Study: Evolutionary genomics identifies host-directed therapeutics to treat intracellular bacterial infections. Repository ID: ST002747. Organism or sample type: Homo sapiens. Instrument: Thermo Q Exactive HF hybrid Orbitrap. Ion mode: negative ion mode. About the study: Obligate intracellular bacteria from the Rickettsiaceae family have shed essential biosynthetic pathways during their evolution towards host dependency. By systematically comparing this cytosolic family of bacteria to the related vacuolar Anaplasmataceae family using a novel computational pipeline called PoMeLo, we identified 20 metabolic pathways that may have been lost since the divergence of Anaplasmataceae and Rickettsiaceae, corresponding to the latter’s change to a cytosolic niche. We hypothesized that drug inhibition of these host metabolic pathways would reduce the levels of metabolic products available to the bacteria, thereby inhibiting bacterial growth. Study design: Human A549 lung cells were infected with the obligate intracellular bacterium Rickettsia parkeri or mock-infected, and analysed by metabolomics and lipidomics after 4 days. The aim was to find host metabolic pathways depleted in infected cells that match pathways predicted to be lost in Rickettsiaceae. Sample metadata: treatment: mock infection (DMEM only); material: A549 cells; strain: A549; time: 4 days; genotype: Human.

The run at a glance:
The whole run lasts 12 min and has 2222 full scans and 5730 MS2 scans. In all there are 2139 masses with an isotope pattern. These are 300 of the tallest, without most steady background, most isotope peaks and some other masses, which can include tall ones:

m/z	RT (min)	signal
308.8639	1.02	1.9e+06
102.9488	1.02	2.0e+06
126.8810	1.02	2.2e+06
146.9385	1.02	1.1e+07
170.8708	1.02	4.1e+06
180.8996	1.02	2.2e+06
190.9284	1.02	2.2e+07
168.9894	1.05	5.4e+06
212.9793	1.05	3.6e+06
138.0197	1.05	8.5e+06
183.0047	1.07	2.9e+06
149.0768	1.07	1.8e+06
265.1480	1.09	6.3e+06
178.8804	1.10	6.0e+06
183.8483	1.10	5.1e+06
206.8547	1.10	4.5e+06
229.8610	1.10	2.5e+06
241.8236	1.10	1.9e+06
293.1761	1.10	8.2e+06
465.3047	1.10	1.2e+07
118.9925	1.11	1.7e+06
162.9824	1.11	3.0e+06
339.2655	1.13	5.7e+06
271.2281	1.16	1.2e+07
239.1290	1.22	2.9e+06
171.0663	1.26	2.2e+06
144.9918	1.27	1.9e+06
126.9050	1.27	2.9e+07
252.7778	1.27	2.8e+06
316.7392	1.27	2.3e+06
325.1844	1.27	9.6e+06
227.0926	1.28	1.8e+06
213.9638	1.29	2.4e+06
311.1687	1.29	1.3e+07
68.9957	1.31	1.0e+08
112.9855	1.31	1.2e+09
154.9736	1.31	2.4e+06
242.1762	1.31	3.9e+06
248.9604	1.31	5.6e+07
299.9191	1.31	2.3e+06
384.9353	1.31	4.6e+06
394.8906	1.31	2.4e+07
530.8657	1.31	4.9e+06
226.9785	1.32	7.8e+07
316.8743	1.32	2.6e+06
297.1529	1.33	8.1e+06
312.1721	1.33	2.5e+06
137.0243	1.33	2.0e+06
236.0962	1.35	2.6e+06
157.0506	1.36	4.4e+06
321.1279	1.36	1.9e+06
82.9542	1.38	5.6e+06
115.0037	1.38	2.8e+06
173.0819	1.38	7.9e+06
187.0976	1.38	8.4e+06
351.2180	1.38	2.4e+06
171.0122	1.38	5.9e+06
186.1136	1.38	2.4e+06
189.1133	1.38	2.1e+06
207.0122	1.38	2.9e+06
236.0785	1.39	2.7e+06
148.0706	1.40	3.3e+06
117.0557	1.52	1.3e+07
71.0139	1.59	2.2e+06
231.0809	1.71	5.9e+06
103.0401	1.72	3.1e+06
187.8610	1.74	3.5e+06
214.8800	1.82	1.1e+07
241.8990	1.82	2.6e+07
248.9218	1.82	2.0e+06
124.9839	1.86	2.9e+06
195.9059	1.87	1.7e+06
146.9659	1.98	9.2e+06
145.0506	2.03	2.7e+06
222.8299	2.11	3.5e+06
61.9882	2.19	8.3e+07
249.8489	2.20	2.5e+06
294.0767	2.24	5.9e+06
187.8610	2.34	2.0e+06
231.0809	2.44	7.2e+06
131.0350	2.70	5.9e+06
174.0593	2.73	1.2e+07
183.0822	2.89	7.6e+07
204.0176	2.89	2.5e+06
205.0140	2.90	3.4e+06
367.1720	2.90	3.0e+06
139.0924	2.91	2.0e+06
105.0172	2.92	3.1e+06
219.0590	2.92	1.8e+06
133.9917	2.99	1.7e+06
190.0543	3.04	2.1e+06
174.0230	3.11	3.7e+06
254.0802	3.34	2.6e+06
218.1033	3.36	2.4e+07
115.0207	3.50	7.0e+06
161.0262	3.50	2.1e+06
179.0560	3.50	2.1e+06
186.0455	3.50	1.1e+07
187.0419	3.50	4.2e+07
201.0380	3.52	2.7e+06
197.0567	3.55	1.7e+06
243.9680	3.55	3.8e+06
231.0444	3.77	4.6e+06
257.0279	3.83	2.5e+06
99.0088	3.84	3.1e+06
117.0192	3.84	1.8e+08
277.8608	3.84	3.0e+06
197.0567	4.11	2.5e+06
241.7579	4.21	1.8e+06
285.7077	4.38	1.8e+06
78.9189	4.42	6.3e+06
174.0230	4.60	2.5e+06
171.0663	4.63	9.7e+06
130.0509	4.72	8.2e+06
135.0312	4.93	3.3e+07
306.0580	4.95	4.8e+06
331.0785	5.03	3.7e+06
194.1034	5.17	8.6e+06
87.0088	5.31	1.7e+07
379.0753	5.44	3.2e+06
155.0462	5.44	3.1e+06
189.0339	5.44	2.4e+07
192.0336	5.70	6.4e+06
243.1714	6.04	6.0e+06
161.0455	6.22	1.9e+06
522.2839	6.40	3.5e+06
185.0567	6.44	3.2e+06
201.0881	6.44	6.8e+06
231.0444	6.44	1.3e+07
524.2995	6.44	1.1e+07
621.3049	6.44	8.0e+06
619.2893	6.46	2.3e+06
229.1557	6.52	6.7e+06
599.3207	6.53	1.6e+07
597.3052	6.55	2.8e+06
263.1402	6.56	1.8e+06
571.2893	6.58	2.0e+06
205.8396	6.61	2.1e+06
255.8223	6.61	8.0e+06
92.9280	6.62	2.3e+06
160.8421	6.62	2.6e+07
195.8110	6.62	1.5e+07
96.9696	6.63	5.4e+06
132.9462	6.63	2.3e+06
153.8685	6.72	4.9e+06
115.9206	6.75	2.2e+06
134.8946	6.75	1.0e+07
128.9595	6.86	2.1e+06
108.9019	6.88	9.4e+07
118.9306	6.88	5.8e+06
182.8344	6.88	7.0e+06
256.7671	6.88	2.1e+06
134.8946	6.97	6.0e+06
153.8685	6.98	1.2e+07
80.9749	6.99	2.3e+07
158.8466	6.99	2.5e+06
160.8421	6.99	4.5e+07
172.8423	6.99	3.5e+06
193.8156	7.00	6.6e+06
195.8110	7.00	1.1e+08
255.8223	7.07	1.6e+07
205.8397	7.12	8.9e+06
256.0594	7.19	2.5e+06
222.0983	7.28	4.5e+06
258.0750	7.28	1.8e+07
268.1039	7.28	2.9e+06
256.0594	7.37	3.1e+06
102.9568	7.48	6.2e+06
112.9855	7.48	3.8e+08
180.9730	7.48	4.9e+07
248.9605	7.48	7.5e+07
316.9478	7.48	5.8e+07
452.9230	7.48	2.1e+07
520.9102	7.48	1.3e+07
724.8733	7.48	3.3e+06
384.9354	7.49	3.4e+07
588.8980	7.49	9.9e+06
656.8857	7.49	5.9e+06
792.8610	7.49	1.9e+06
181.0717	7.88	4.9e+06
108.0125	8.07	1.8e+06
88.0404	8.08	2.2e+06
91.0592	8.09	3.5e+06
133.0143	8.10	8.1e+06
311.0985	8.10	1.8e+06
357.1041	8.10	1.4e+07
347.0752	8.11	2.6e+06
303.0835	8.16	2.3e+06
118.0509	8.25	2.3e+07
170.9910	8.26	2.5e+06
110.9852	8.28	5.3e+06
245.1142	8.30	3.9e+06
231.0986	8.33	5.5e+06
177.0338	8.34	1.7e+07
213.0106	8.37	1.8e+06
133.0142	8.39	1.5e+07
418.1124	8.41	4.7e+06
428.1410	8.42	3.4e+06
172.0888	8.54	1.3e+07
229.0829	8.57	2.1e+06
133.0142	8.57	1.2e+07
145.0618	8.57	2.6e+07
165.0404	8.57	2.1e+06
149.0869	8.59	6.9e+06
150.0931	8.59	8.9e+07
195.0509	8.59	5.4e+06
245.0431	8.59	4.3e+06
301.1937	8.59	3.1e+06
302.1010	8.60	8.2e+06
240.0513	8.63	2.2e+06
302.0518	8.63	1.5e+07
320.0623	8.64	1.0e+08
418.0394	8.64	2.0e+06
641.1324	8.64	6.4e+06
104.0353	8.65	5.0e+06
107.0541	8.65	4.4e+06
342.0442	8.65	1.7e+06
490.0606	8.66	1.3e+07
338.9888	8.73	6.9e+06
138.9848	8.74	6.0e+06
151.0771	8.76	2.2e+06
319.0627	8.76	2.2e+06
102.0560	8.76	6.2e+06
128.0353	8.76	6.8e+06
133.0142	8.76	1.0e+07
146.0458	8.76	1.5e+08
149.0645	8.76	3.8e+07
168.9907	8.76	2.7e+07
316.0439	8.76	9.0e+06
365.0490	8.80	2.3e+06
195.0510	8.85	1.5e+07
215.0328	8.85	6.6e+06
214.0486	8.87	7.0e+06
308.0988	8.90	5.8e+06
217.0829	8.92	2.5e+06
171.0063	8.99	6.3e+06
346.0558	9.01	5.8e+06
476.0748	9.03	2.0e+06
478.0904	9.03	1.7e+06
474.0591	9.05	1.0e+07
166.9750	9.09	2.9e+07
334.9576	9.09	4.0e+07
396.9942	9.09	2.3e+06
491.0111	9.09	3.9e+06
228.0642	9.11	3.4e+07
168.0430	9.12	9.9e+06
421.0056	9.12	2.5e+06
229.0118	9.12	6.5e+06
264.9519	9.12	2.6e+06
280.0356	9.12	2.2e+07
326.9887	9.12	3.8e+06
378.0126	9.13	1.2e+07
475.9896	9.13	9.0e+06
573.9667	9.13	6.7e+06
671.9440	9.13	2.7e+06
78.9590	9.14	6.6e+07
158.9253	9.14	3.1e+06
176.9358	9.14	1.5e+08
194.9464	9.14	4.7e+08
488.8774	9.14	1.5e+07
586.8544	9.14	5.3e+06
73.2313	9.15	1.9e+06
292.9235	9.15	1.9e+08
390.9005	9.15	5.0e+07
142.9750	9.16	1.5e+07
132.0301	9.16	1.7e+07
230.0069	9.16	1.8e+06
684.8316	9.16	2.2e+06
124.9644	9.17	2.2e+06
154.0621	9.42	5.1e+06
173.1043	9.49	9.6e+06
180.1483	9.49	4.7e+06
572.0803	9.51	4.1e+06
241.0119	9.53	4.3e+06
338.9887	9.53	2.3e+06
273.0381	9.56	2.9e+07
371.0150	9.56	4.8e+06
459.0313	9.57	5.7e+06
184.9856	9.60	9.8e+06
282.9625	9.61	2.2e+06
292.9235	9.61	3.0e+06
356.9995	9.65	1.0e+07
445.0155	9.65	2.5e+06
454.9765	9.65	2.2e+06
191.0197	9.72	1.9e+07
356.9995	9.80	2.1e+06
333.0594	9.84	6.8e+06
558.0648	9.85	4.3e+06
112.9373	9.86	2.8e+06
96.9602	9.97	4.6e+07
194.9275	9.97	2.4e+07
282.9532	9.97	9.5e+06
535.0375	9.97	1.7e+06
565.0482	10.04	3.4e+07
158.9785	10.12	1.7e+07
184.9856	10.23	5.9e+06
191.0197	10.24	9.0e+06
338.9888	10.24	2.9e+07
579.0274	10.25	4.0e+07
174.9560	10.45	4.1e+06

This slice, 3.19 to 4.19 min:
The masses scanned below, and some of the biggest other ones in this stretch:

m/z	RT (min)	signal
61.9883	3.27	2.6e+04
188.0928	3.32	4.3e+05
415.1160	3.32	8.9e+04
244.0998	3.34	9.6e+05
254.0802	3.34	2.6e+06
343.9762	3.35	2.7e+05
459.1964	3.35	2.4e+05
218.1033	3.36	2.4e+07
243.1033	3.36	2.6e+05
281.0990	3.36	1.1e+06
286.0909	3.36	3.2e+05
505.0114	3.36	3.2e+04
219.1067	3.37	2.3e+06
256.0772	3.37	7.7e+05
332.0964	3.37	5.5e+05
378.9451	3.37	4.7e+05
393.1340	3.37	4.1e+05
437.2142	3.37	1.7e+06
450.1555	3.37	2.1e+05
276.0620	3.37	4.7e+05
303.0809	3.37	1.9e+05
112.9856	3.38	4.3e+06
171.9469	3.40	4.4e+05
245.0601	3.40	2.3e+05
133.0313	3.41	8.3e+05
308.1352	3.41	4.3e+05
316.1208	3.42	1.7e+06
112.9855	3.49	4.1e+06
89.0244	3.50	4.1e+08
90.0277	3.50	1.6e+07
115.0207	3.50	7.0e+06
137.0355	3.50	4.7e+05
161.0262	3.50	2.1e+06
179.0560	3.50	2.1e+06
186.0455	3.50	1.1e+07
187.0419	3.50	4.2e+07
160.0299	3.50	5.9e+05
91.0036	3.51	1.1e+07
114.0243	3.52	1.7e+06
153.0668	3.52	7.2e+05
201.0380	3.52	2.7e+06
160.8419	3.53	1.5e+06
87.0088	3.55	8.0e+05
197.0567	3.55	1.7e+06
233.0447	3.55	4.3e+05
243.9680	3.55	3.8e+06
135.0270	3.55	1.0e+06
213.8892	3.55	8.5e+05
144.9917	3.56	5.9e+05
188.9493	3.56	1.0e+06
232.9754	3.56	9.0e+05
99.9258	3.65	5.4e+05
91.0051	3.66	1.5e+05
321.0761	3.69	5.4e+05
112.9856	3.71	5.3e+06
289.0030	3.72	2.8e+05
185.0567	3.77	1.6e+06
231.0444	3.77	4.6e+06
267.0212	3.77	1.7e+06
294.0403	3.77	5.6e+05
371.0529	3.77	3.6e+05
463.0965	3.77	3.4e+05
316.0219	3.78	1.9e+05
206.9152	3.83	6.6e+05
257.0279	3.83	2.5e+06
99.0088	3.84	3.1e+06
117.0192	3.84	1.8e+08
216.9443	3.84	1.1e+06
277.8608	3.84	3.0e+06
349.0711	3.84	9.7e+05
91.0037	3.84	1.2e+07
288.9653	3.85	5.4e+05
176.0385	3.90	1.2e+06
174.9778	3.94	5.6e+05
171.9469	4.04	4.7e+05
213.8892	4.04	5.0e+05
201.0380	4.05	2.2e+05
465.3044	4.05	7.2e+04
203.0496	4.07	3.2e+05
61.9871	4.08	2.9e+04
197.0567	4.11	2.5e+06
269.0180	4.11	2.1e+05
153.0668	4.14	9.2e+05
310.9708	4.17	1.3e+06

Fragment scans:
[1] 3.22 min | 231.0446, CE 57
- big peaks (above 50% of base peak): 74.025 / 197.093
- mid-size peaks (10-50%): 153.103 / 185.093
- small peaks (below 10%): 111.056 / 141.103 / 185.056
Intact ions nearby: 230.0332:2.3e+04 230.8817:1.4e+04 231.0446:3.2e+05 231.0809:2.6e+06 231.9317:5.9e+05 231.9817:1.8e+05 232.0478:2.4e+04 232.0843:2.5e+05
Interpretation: Best ion formula, uncertain: C8H11N2O4S-. Much of the strong signal is not assigned to this ion. The spectrum may be mixed.

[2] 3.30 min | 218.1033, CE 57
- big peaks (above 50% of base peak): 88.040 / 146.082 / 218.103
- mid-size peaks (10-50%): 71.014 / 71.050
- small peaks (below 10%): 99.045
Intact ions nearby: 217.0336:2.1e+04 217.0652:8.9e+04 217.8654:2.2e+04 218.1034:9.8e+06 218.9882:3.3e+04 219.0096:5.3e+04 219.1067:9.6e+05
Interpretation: C9H17NO5, seen as [M-H]-. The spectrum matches pantothenic acid, CC(C)(CO)C(O)C(=O)NCCC(=O)O (MSI level 2).
Assigned peaks: 71.014 C3H3O2- loss of C6H13NO3; 71.050 C4H7O- (*C(C)(C)CO); 88.040 C3H6NO2- loss of C6H10O3; 99.045 C5H7O2- loss of C4H9NO3; 146.082 C6H12NO3- (*NC(=O)C(O)C(C)(C)CO); 218.103 C9H16NO5- precursor

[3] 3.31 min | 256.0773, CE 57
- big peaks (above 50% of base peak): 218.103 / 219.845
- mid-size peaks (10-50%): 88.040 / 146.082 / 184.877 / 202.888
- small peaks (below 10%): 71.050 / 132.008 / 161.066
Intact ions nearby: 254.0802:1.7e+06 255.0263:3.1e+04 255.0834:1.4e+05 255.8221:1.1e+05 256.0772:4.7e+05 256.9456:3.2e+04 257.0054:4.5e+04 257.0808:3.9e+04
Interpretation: Ion formula C9H17ClNO5-; adduct and structure open. What was isolated is the M+2 isotope of that ion.

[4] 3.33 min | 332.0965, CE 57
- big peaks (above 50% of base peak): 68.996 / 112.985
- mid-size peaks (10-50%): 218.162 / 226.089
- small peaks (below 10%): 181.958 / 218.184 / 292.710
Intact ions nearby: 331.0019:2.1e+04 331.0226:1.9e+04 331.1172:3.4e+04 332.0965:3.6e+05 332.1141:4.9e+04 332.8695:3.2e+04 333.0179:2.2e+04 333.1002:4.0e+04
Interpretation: Comes out with scan 2, and the two masses fit one molecule, C9H17NO5, as [M-H]- there and [M+CF3COO]- here. So this ion is probably C11H17F3NO7-.
Assigned peaks: 68.996 CF3-; 112.985 C2F3O2-; 226.089 C8H14F2NO4- loss of C3H3FO3

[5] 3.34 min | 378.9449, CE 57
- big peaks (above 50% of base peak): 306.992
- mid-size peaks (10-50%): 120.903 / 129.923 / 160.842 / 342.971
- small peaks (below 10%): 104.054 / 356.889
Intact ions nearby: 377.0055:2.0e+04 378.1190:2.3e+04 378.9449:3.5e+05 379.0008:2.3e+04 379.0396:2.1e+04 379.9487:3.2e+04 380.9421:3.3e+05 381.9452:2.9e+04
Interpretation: Reads as inorganic or metal-containing ion.

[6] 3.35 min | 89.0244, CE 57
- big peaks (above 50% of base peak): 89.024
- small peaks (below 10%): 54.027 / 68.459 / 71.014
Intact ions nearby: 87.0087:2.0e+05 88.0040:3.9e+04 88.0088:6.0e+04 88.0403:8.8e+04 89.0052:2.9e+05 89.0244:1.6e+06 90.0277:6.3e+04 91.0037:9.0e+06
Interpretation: Ion formula C3H5O3-; adduct and structure open. A better scan would help confirm this.

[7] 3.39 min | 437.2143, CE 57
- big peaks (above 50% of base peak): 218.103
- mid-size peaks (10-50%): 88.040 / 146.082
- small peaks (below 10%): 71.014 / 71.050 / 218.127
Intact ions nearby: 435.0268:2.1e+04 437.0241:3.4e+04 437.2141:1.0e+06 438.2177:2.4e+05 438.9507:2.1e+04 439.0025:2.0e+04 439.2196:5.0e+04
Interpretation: Elutes with scan 2, and together they fit one molecule, C9H17NO5, as [M-H]- there and [2M-H]- here. So this ion is probably C18H33N2O10-.
Assigned peaks: 71.014 C3H3O2-; 71.050 C4H7O-; 88.040 C3H6NO2-; 146.082 C6H12NO3-; 218.103 C9H16NO5-

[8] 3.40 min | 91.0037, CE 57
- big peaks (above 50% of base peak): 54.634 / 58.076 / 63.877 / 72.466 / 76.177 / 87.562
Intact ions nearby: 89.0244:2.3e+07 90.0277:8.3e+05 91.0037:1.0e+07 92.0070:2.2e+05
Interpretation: Best ion formula, uncertain: C2H3O4-. A better scan would help confirm this. Much of the strong signal is not assigned to this ion.

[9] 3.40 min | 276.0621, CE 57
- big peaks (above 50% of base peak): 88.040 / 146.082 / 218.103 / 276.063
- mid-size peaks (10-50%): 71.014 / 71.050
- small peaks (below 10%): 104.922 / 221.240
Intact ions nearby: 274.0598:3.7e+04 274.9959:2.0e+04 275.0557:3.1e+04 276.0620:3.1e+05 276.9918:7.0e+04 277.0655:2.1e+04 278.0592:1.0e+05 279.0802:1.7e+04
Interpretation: Ion formula C9H16ClNNaO5-; adduct and structure open. This ion alone may not settle the call.
Assigned peaks: 71.014 C3H3O2-; 71.050 C4H7O-; 88.040 C3H6NO2- loss of C6H10ClNaO3; 146.082 C6H12NO3- loss of C3H4ClNaO2; 218.103 C9H16NO5- loss of ClNa; 276.063 C9H16ClNNaO5- precursor

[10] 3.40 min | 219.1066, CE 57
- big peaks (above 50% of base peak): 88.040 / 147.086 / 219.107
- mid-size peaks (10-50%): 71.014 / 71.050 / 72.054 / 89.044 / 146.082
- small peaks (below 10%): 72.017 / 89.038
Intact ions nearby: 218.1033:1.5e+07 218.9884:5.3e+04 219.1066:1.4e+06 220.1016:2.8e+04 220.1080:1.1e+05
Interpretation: C9H17NO5, seen as [M-H]-; assigned to pantothenic acid, CC(C)(CO)C(O)C(=O)NCCC(=O)O. Likely class: Organooxygen compounds. What was isolated is the M+1 isotope of that ion.

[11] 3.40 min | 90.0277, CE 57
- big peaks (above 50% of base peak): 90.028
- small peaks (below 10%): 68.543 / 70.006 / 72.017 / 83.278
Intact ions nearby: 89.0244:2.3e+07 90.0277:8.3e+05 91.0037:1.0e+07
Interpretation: Ion formula C3H5O3-; adduct and structure open. What was isolated is the M+1 isotope of that ion.

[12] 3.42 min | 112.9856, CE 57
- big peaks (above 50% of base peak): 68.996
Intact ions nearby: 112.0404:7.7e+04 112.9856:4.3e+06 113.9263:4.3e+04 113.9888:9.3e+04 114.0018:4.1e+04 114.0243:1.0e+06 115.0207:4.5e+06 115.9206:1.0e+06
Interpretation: Best ion formula, uncertain: C2H2NaO4-. This ion alone may not settle the call.
Assigned peaks: 68.996 CH2NaO2- loss of CO2

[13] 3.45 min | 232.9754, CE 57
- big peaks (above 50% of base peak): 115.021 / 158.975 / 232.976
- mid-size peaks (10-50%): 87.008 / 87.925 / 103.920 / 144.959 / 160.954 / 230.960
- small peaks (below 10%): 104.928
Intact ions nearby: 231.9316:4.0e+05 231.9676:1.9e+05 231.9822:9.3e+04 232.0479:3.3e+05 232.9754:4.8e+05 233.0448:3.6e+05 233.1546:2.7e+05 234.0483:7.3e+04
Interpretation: Reads as inorganic or metal-containing ion. The spectrum may be mixed.

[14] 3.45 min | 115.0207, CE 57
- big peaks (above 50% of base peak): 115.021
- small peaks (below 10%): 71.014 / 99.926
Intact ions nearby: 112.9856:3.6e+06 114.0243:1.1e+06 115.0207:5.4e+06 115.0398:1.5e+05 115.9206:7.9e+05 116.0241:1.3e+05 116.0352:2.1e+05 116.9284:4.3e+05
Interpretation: Reads as inorganic or metal-containing ion. A better scan would help confirm this.

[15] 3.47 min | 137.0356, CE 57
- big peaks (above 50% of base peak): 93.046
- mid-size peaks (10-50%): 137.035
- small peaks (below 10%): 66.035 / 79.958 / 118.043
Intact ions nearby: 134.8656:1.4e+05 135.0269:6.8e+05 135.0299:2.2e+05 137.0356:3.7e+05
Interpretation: Ion formula C6H5N2O2-; adduct and structure open. A better scan would help confirm this.
Assigned peaks: 66.035 C4H4N- loss of C2HNO2; 93.046 C5H5N2- loss of CO2; 137.035 C6H5N2O2- precursor

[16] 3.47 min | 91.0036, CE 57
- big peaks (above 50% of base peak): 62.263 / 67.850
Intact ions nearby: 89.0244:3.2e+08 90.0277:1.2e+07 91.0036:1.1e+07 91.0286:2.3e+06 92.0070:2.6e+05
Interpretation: Best ion formula, uncertain: C2H3O4-. A better scan would help confirm this.

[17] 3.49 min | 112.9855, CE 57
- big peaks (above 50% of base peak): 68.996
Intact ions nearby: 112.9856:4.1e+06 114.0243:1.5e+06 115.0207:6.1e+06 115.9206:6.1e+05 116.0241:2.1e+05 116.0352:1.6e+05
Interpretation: Best ion formula, uncertain: C2H2NaO4-. This ion alone may not settle the call.
Assigned peaks: 68.996 CH2NaO2- loss of CO2

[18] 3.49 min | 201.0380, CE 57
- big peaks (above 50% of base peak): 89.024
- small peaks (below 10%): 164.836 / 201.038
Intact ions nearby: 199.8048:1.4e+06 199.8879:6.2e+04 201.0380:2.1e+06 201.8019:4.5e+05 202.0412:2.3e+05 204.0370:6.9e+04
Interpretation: Best ion formula, uncertain: C6H10NaO6-. This ion alone may not settle the call.
Assigned peaks: 89.024 C3H5O3- loss of C3H5NaO3; 201.038 C6H10NaO6- precursor

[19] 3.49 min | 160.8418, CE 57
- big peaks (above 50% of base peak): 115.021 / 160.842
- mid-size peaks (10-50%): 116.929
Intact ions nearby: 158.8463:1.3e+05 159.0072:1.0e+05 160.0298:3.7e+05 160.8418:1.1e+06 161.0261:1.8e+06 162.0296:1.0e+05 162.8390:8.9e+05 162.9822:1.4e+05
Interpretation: Reads as inorganic or metal-containing ion. The spectrum may be mixed.

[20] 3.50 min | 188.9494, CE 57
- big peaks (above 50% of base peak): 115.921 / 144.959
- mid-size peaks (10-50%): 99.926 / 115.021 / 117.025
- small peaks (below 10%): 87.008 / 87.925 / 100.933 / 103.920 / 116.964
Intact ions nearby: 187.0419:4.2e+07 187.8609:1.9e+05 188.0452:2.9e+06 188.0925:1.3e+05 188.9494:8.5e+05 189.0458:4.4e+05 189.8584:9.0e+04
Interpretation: Reads as inorganic or metal-containing ion.

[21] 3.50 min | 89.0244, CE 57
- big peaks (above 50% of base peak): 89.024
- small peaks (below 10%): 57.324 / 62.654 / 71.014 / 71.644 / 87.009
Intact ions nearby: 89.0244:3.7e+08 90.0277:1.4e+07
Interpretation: Ion formula C3H5O3-; adduct and structure open. A better scan would help confirm this.

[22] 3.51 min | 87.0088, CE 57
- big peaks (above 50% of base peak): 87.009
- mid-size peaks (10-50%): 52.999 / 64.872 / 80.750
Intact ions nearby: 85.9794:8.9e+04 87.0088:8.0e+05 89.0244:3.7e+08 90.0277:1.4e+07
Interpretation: Ion formula C3H3O3-; adduct and structure open. A better scan would help confirm this.

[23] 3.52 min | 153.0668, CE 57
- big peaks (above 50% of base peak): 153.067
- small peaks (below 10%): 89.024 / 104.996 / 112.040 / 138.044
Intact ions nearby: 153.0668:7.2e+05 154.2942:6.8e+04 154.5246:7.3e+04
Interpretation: Ion formula C7H9N2O2-; adduct and structure open. May be an in-source fragment.
Assigned peaks: 112.040 C5H6NO2- loss of C2H3N; 138.044 C6H6N2O2-•; 153.067 C7H9N2O2- precursor

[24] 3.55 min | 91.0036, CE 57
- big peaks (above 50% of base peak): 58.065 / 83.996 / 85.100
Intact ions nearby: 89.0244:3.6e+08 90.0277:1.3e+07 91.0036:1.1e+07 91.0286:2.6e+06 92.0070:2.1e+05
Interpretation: Best ion formula, uncertain: C2H3O4-. A better scan would help confirm this.

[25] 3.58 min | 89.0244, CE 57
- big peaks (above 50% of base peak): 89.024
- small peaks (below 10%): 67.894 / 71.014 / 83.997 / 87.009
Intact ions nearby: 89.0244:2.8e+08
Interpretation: Ion formula C3H5O3-; adduct and structure open. A better scan would help confirm this.

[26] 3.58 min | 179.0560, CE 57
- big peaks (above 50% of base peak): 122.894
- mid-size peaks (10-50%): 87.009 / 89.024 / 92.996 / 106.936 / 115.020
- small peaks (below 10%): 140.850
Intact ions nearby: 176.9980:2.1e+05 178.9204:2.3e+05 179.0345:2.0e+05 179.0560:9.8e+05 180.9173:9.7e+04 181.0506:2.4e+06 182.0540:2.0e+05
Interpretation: Best ion formula, uncertain: C6H11O6-. Much of the strong signal is not assigned to this ion.

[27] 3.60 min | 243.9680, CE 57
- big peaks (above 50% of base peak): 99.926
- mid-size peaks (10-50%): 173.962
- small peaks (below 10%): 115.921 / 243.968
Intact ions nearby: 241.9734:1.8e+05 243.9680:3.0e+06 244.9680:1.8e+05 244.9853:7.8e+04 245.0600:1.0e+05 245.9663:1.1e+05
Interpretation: Reads as inorganic or metal-containing ion.

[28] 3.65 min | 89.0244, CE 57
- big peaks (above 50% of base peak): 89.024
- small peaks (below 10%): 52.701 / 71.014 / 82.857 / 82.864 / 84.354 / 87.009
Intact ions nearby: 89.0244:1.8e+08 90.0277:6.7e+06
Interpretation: Ion formula C3H5O3-; adduct and structure open. A better scan would help confirm this.

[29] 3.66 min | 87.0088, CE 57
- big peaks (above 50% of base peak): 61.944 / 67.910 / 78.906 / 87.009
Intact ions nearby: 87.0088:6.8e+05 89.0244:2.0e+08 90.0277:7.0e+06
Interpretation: Ion formula C3H3O3-; adduct and structure open. Much of the strong signal is not assigned to this ion.

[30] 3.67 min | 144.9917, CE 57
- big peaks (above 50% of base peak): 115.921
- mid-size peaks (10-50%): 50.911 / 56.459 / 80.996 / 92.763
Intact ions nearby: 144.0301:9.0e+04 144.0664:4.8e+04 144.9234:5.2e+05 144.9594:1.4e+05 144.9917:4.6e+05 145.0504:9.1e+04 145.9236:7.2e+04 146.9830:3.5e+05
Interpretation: Best ion formula, uncertain: C3HF4O2-. A better scan would help confirm this. Much of the strong signal is not assigned to this ion. The spectrum may be mixed.

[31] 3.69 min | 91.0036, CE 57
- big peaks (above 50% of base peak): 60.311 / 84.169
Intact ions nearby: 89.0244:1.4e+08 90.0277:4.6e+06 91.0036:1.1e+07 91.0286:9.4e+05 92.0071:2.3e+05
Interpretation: Best ion formula, uncertain: C2H3O4-. A better scan would help confirm this.

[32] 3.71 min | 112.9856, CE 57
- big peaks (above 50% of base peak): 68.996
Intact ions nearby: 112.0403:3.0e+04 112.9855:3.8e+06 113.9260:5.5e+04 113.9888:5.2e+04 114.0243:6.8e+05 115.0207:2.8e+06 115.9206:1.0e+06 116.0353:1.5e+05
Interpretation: Best ion formula, uncertain: C2H2NaO4-. This ion alone may not settle the call.
Assigned peaks: 68.996 CH2NaO2- loss of CO2

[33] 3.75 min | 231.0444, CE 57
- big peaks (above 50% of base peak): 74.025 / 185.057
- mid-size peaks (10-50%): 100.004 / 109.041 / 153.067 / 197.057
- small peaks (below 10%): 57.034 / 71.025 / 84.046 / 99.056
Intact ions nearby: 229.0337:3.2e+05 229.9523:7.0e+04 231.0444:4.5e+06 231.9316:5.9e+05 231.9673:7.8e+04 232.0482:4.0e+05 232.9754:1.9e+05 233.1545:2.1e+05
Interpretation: Ion formula C8H11N2O4S-; adduct and structure open. Likely class: Carboxylic acids and derivatives.
Assigned peaks: 57.034 C3H5O- loss of C5H6N2O3S; 71.025 C2H3N2O- loss of C6H8O3S; 74.025 C2H4NO2- loss of C6H7NO2S; 84.046 C4H6NO- loss of C4H5NO3S; 99.056 C4H7N2O- loss of C4H4O3S; 100.004 C3H2NO3- loss of C5H9NOS; 109.041 C5H5N2O- loss of C3H6O3S; 153.067 C7H9N2O2- loss of CH2O2S; 185.057 C7H9N2O4- loss of CH2S; 197.057 C8H9N2O4- loss of H2S

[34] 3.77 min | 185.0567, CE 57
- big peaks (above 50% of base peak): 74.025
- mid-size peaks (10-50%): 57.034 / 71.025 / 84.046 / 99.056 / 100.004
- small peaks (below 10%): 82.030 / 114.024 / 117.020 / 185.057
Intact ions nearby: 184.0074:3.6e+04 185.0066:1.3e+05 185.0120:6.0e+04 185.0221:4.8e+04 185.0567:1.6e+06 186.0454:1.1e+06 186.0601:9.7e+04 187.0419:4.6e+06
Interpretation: Comes out with scan 33, which has this ion among its fragments, so it may be a piece broken off in the ion source. From this scan alone: Ion formula C7H9N2O4-; adduct and structure open. May be an in-source fragment.
Assigned peaks: 57.034 C3H5O- loss of C4H4N2O3; 71.025 C2H3N2O- loss of C5H6O3; 74.025 C2H4NO2- loss of C5H5NO2; 82.030 C4H4NO- loss of C3H5NO3; 84.046 C4H6NO- loss of C3H3NO3; 99.056 C4H7N2O- loss of C3H2O3; 100.004 C3H2NO3- loss of C4H7NO; 117.020 C4H5O4- loss of C3H4N2; 185.057 C7H9N2O4- precursor

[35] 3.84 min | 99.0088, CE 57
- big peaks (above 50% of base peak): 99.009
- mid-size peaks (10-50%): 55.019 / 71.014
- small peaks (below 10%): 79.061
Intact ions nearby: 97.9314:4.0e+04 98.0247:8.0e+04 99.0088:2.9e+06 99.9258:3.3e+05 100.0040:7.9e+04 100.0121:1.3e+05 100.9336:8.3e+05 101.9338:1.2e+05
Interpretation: C4H3O3-; most likely C4H4O3 as [M-H]-. No structure assigned.
Assigned peaks: 55.019 C3H3O- loss of CO2; 71.014 C3H3O2- loss of CO; 99.009 C4H3O3- precursor
Structure candidates for C4H4O3 [M-H]-, most likely first: Succinic anhydride, O=C1CCC(=O)O1 39%; 3-acetyloxiran-2-one, CC(=O)C1OC1=O 6%; none of these 55%

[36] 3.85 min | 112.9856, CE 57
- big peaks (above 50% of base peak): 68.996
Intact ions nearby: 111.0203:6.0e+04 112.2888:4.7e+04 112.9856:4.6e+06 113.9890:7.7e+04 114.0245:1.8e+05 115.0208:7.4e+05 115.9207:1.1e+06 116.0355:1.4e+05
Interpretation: Best ion formula, uncertain: C2H2NaO4-. This ion alone may not settle the call.
Assigned peaks: 68.996 CH2NaO2- loss of CO2

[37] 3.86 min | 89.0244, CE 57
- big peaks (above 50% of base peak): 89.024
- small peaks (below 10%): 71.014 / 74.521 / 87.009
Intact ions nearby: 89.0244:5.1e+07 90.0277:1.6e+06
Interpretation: Ion formula C3H5O3-; adduct and structure open. A better scan would help confirm this.

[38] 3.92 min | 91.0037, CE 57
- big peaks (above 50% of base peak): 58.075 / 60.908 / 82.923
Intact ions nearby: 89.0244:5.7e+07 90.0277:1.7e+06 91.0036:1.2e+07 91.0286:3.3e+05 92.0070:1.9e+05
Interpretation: Best ion formula, uncertain: C2H3O4-.

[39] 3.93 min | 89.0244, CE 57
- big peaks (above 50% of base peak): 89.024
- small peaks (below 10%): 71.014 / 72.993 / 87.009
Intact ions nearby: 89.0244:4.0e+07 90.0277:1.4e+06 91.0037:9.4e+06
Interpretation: C3H5O3-; most likely C3H6O3 as [M-H]-. No structure assigned. A better scan would help confirm this.
Assigned peaks: 71.014 C3H3O2- loss of H2O; 72.993 C2HO3- loss of CH4; 89.024 C3H5O3- precursor
Structure candidates for C3H6O3 [M-H]-, most likely first: Dihydroxyacetone, O=C(CO)CO 40%; 1,1-dihydroxypropan-2-one, CC(=O)C(O)O 11%; Lactic acid, CC(O)C(=O)O 9%; none of these 40%

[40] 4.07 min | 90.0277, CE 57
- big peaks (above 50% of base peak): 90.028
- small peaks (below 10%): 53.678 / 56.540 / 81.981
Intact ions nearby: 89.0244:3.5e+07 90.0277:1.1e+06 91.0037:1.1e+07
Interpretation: Ion formula C3H5O3-; adduct and structure open. What was isolated is the M+1 isotope of that ion.

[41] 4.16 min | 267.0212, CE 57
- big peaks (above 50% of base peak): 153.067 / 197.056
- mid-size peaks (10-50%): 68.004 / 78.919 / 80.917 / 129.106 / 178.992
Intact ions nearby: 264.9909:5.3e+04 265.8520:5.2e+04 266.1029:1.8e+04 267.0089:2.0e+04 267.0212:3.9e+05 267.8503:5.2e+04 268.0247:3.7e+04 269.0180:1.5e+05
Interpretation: This mass peaks at the same time as that of scan 1, and together they fit one molecule, C8H12N2O4S, as [M-H]- there and [M+Cl]- here. So this ion is probably C8H12ClN2O4S-.
Assigned peaks: 153.067 C7H9N2O2- loss of CH3ClO2S; 197.056 C8H9N2O4-

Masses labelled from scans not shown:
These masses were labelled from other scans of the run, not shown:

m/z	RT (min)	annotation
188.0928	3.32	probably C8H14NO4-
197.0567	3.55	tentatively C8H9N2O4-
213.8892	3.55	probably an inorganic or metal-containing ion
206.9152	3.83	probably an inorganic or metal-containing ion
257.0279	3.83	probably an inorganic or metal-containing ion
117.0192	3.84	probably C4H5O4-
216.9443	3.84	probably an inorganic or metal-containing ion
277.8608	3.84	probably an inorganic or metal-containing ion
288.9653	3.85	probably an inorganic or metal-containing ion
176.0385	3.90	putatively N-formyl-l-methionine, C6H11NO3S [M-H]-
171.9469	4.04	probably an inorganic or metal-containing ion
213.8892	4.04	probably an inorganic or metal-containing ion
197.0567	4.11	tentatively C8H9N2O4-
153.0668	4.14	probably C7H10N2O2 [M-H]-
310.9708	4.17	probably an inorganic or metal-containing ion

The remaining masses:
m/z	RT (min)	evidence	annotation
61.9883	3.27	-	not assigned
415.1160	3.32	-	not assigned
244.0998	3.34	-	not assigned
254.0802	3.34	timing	probably [M+Cl]- of the molecule that gives 218.1033 (putatively pantothenic acid)
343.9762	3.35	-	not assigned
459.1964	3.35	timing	probably [2M+Na-2H]- of the molecule that gives 218.1033 (putatively pantothenic acid)
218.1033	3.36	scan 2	putatively pantothenic acid, C9H17NO5 [M-H]-
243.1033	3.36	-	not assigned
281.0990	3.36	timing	probably [M+NO3]- of the molecule that gives 218.1033 (putatively pantothenic acid)
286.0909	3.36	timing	probably [M-H+HCOONa]- of the molecule that gives 218.1033 (putatively pantothenic acid)
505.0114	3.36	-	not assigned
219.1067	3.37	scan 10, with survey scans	probably an isotope peak of 218.1033
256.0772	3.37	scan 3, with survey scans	probably an isotope peak of 254.0802
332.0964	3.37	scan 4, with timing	probably [M+CF3COO]- of the molecule that gives 218.1033 (putatively pantothenic acid)
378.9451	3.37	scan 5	probably an inorganic or metal-containing ion
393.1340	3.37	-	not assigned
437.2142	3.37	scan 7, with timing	probably [2M-H]- of the molecule that gives 218.1033 (putatively pantothenic acid)
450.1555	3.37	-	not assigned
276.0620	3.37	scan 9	probably C9H16ClNNaO5-
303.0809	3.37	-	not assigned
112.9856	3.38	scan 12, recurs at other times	tentatively C2H2NaO4- (perhaps background, or a peak's tail)
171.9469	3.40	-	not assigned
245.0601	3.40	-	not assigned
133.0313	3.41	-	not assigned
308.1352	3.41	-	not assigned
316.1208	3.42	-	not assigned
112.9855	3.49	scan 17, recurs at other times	tentatively C2H2NaO4- (perhaps background, or a peak's tail)
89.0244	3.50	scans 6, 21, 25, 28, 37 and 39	probably C3H6O3 [M-H]-
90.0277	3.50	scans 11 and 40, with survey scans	probably an isotope peak of 89.0244
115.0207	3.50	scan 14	probably an inorganic or metal-containing ion
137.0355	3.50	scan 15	probably C6H5N2O2-
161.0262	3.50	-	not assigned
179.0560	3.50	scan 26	tentatively C6H11O6- (the spectrum may be mixed)
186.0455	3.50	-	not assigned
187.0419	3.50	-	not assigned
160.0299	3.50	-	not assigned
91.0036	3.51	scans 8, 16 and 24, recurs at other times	tentatively C2H3O4- (the spectrum may be mixed) (perhaps background, or a peak's tail)
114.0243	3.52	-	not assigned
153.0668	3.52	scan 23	C7H9N2O2-
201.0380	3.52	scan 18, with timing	probably [2M+Na-2H]- of the molecule that gives 89.0244 (C3H6O3)
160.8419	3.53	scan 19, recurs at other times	probably an inorganic or metal-containing ion (perhaps background, or a peak's tail)
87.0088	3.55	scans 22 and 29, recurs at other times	probably C3H3O3- (perhaps background, or a peak's tail)
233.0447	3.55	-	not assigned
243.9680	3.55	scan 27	probably an inorganic or metal-containing ion
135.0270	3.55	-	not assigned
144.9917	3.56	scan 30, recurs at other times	tentatively C3HF4O2- (the spectrum may be mixed) (perhaps background, or a peak's tail)
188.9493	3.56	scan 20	probably an inorganic or metal-containing ion
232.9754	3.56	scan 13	probably an inorganic or metal-containing ion
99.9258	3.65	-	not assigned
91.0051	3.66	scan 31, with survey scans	probably an isotope peak of 89.0079, and not the ion that its scan alone suggests
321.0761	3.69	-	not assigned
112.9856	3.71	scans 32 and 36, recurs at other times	tentatively C2H2NaO4- (perhaps background, or a peak's tail)
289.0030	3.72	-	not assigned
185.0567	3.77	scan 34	C7H9N2O4-
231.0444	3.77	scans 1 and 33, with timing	probably [M-H]- of the molecule that gives 267.0212 (C8H12N2O4S)
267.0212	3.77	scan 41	probably C8H12N2O4S [M+Cl]-
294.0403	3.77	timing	probably [M+NO3]- of the molecule that gives 267.0212 (C8H12N2O4S)
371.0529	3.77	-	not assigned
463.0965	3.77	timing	probably [2M-H]- of the molecule that gives 267.0212 (C8H12N2O4S)
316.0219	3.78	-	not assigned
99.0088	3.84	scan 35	probably C4H4O3 [M-H]-
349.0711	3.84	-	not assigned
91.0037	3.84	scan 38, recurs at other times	tentatively C2H3O4- (perhaps background, or a peak's tail)
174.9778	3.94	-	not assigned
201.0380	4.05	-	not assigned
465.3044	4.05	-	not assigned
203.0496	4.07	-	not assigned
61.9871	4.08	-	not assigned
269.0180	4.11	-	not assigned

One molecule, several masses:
- At 3.36 min, 7 masses probably come from one molecule, putatively pantothenic acid (C9H17NO5): 218.1033 [M-H]-, 254.0802 [M+Cl]-, 281.0990 [M+NO3]-, 286.0909 [M-H+HCOONa]-, 332.0964 [M+CF3COO]-, 437.2142 [2M-H]- and 459.1964 [2M+Na-2H]-.
- At 3.50 min, 2 masses probably come from one molecule, C3H6O3: 89.0244 [M-H]- and 201.0380 [2M+Na-2H]-.
- At 3.77 min, 4 masses probably come from one molecule, C8H12N2O4S: 267.0212 [M+Cl]-, 231.0444 [M-H]-, 294.0403 [M+NO3]- and 463.0965 [2M-H]-.